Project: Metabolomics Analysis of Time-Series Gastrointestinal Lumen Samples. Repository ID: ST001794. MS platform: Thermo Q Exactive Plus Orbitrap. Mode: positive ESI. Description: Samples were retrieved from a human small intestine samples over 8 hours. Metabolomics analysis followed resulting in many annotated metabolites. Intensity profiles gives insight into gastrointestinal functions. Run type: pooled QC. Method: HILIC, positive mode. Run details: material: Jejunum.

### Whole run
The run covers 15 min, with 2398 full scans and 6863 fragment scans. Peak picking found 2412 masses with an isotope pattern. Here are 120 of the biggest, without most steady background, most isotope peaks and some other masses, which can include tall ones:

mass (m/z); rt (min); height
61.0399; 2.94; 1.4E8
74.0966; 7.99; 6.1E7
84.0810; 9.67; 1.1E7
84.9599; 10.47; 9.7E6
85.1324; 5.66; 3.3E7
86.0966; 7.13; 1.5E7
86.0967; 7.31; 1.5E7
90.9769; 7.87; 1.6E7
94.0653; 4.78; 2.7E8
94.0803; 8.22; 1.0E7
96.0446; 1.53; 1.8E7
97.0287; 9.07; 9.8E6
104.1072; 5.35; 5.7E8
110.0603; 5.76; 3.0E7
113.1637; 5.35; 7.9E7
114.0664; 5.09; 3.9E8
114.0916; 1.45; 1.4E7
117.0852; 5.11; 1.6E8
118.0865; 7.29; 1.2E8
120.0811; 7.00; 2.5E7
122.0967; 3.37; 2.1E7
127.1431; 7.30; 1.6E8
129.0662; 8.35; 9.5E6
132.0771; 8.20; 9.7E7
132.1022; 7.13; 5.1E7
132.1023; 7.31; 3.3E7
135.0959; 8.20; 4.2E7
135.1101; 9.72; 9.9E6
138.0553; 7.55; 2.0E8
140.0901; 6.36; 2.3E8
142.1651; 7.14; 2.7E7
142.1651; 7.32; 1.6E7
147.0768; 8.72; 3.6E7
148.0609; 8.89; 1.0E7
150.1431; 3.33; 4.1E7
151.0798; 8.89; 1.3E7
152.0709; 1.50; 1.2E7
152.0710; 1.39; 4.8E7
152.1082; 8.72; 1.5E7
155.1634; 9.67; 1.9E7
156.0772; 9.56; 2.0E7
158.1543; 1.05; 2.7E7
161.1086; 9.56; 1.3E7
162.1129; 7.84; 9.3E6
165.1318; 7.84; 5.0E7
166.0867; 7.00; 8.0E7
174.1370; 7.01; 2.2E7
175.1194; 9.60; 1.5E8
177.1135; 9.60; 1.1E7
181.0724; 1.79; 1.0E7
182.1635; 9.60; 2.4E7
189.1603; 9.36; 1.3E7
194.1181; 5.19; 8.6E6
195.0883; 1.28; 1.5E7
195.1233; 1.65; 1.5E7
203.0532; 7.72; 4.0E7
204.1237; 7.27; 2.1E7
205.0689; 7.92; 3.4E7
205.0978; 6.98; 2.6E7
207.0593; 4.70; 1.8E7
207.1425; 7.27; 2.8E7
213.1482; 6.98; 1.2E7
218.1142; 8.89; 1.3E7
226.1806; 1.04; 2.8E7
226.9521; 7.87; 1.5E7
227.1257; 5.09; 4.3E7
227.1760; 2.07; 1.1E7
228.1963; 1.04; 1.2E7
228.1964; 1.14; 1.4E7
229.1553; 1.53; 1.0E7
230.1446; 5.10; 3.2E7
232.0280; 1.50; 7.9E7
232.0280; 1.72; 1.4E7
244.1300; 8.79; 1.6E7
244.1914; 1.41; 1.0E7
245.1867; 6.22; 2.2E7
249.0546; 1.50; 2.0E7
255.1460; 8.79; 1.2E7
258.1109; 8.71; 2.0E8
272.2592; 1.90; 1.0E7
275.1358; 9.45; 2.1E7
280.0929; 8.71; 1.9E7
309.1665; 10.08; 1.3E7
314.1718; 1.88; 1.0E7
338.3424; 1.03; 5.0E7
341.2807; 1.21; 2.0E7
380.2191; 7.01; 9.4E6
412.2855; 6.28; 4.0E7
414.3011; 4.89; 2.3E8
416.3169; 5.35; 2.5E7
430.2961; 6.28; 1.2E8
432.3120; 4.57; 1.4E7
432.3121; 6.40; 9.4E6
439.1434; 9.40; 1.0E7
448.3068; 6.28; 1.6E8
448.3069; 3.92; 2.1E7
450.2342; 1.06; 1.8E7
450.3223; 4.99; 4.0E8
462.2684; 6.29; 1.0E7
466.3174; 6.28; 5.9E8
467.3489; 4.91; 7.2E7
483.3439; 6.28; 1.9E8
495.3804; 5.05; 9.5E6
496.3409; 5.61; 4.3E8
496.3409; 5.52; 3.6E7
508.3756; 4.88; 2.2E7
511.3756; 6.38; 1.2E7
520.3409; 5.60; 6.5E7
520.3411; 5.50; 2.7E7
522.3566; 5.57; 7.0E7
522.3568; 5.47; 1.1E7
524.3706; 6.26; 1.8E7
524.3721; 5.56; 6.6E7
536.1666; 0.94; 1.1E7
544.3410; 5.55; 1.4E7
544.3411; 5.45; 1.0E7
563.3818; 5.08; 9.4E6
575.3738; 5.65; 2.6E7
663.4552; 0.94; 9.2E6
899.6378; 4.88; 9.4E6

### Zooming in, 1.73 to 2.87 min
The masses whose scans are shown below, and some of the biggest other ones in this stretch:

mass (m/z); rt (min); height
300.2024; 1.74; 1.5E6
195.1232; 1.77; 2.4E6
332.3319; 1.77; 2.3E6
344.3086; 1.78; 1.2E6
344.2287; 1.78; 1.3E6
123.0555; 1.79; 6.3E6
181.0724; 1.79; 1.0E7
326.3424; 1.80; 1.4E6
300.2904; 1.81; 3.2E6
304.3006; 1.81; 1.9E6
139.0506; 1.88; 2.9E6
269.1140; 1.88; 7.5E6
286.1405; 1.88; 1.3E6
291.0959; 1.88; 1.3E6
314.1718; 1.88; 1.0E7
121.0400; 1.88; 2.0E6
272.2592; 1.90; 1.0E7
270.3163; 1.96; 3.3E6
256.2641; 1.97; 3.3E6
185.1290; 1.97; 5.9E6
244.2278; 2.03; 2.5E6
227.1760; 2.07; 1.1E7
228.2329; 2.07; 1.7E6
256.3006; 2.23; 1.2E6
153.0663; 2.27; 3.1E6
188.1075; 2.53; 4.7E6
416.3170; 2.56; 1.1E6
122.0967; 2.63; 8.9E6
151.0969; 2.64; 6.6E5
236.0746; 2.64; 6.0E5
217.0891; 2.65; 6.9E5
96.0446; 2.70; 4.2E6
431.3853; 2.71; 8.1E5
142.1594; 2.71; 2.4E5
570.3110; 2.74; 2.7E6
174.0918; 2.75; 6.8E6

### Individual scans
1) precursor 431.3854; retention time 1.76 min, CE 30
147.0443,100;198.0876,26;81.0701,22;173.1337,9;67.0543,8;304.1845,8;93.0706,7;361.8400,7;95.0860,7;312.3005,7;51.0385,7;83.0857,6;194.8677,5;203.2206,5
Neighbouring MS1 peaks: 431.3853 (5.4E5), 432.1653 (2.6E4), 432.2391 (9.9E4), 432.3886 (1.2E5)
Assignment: Tentative composition C24H51N2O4+. A better scan would help confirm this.

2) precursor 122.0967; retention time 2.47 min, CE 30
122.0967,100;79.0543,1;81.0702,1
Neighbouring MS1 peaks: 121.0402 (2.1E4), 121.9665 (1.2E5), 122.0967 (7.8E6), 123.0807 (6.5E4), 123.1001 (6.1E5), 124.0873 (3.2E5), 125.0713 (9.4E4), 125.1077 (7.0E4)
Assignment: Composition C8H12N+; not identified further. A better scan would help confirm this.
Peaks:
- 79.0543 C6H7+ (loss of C2H5N)
- 81.0702 C6H9+ (loss of C2H3N)
- 122.0967 precursor

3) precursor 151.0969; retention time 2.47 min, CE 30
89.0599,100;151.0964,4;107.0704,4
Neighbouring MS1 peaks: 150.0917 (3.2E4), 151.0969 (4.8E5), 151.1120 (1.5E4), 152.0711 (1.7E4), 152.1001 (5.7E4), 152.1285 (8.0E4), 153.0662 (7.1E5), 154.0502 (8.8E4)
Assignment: C6H15O4+; most likely C6H14O4 as [M+H]+. No structure assigned.
Candidates for C6H14O4 [M+H]+, with the chance of each:
- Triethylene glycol, OCCOCCOCCO, p=41%
- none of these, p=59%
Peaks:
- 89.0599 C4H9O2+ (loss of C2H6O2)
- 151.0964 precursor

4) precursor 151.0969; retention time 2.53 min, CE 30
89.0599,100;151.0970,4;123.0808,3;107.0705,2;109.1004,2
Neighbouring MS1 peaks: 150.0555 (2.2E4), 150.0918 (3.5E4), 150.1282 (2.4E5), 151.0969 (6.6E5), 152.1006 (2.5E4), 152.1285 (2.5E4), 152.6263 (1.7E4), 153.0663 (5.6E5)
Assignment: Likely Triethylene glycol, OCCOCCOCCO (C6H14O4, [M+H]+).
Candidates for C6H14O4 [M+H]+, with the chance of each:
- Triethylene glycol, OCCOCCOCCO, p=81%
- none of these, p=19%
Peaks:
- 89.0599 C4H9O2+ (loss of C2H6O2)
- 151.0970 precursor

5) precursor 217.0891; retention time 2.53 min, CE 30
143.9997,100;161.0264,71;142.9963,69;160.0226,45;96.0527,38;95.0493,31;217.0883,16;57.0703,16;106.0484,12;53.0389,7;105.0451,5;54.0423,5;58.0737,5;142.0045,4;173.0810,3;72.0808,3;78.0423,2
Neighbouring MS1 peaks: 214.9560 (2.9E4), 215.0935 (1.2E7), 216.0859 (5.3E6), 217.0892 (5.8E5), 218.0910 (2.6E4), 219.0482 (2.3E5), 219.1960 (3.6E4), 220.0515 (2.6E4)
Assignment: Probably not a sample metabolite as such: magnesium adduct ion, MgC4H16N3O4Na+.

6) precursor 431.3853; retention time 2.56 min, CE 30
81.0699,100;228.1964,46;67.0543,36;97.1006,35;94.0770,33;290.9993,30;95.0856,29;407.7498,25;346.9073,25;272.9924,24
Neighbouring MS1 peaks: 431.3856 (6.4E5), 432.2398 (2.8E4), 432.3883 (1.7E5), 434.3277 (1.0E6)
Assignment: Small ions: 95.0856 C7H11+, 81.0699 C6H9+, 67.0543 C5H7+. Ranked ion formulas (unconfirmed): C24H51N2O4+, score 0.47.

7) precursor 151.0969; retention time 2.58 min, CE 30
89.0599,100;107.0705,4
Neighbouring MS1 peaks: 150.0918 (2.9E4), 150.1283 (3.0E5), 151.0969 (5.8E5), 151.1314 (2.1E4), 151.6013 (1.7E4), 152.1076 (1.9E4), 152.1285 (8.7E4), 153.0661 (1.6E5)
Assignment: C6H15O4+; most likely C6H14O4 as [M+H]+. No structure assigned.
Candidates for C6H14O4 [M+H]+, with the chance of each:
- Triethylene glycol, OCCOCCOCCO, p=41%
- none of these, p=59%
Peaks:
- 89.0599 C4H9O2+ (loss of C2H6O2)
- 107.0705 C4H11O3+ (loss of C2H4O)

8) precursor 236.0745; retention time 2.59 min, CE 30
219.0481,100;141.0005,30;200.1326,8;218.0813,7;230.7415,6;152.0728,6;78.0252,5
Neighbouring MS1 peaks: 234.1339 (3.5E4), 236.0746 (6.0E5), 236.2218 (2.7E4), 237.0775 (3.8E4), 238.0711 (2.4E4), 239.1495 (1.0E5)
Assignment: Likely Diphenylsulfone, O=S(=O)(c1ccccc1)c1ccccc1 (C12H10O2S, [M+NH4]+).
Candidates for C12H10O2S [M+NH4]+, with the chance of each:
- Diphenylsulfone, O=S(=O)(c1ccccc1)c1ccccc1, p=87%
- none of these, p=13%
Peaks:
- 141.0005 C6H5O2S+ (loss of C6H9N)
- 219.0481 C12H11O2S+ (loss of NH3)

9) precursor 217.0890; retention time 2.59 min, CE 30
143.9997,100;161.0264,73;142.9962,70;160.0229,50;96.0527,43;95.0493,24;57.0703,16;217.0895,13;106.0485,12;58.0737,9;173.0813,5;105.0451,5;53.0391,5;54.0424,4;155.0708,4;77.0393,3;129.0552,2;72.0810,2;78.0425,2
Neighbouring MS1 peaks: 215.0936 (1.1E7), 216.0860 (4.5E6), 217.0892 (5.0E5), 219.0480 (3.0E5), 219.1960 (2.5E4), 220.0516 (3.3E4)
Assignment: Probably not a sample metabolite as such: magnesium adduct ion, MgC4H16N3O4Na+.

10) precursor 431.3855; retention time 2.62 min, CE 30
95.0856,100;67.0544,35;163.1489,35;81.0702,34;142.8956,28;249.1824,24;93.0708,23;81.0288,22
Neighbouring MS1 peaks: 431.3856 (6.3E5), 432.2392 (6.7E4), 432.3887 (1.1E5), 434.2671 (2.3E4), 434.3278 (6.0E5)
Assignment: Small ions: 163.1489 C12H19+, 95.0856 C7H11+, 81.0702 C6H9+, 67.0544 C5H7+. Ranked ion formulas (unconfirmed): C24H51N2O4+, score 0.22.

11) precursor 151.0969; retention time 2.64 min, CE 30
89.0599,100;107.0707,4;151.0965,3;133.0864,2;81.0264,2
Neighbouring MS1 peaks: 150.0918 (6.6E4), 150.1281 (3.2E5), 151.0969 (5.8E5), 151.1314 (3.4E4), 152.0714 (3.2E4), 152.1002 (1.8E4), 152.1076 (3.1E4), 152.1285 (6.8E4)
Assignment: Likely Triethylene glycol, OCCOCCOCCO (C6H14O4, [M+H]+).
Candidates for C6H14O4 [M+H]+, with the chance of each:
- Triethylene glycol, OCCOCCOCCO, p=81%
- none of these, p=19%
Peaks:
- 89.0599 C4H9O2+ (loss of C2H6O2)
- 151.0965 precursor

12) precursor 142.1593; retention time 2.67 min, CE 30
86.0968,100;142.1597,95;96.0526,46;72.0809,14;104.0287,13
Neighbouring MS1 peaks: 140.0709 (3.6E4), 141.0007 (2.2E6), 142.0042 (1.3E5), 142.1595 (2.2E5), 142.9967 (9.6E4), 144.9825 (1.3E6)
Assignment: Composition C9H20N+; not identified further.
Peaks:
- 72.0809 C4H10N+ (loss of C5H10)
- 86.0968 C5H12N+ (loss of C4H8)
- 142.1597 precursor

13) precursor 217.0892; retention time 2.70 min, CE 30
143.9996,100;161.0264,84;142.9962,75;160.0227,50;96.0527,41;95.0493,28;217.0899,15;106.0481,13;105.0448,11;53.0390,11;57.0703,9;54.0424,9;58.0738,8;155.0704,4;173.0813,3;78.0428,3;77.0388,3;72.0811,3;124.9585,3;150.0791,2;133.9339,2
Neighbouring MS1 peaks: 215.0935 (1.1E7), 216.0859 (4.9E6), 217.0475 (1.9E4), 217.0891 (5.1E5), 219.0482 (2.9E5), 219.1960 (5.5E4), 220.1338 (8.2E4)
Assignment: Probably not a sample metabolite as such: magnesium adduct ion, MgC4H16N3O4Na+.

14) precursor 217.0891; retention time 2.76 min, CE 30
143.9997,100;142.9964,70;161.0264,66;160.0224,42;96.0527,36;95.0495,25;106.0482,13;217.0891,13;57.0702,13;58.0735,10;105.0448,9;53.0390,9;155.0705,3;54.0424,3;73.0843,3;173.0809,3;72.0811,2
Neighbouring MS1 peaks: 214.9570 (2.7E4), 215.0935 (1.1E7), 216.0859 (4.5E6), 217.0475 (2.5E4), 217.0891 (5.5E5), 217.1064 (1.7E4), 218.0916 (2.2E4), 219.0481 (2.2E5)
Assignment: Probably not a sample metabolite as such: magnesium adduct ion, MgC4H16N3O4Na+.

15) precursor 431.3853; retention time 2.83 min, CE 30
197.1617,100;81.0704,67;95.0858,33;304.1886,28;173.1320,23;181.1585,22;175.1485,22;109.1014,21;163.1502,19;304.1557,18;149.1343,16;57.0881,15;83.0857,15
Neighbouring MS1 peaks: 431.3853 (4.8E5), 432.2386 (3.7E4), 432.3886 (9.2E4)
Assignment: Small ions: 109.1014 C8H13+, 95.0858 C7H11+, 83.0857 C6H11+, 81.0704 C6H9+.

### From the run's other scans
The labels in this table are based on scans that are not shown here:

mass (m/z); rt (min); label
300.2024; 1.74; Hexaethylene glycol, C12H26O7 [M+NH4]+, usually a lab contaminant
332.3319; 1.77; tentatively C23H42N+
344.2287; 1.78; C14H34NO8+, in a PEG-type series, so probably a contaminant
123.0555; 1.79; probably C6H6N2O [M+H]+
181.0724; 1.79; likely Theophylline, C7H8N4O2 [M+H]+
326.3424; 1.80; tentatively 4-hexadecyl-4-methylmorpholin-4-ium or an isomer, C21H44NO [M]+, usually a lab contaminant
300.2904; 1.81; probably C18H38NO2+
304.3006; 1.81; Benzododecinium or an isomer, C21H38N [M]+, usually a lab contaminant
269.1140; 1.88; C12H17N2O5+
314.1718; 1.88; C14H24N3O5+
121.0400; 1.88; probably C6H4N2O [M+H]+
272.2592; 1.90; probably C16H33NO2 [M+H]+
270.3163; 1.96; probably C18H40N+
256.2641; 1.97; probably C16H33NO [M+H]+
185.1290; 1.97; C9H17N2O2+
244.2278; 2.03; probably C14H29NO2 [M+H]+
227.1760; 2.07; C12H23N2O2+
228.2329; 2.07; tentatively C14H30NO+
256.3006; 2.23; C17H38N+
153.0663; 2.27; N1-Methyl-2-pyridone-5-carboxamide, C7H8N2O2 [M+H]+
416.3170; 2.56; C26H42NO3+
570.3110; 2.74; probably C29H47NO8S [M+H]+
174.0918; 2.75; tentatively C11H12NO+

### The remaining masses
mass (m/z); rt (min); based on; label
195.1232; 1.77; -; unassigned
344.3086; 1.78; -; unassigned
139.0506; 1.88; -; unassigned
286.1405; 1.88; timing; probably [M+NH4]+ of the molecule that gives 269.1140 (C12H16N2O5)
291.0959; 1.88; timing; probably [M+Na]+ of the molecule that gives 269.1140 (C12H16N2O5)
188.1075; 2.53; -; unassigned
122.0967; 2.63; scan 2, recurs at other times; probably C8H12N+ (perhaps background, or a peak's tail)
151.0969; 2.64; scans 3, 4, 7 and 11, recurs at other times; likely Triethylene glycol, C6H14O4 [M+H]+, usually a lab contaminant (perhaps background, or a peak's tail)
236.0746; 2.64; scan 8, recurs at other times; likely Diphenylsulfone, C12H10O2S [M+NH4]+, usually a lab contaminant (perhaps background, or a peak's tail)
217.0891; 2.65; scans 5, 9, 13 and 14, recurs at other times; probably a magnesium adduct ion (perhaps background, or a peak's tail)
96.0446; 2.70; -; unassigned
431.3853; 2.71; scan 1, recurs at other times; tentatively C24H51N2O4+ (perhaps background, or a peak's tail)
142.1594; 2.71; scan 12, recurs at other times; C9H20N+ (perhaps background, or a peak's tail)

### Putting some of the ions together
- At 1.88 min, 3 masses probably come from one molecule, C12H16N2O5: 269.1140 [M+H]+, 291.0959 [M+Na]+ and 286.1405 [M+NH4]+.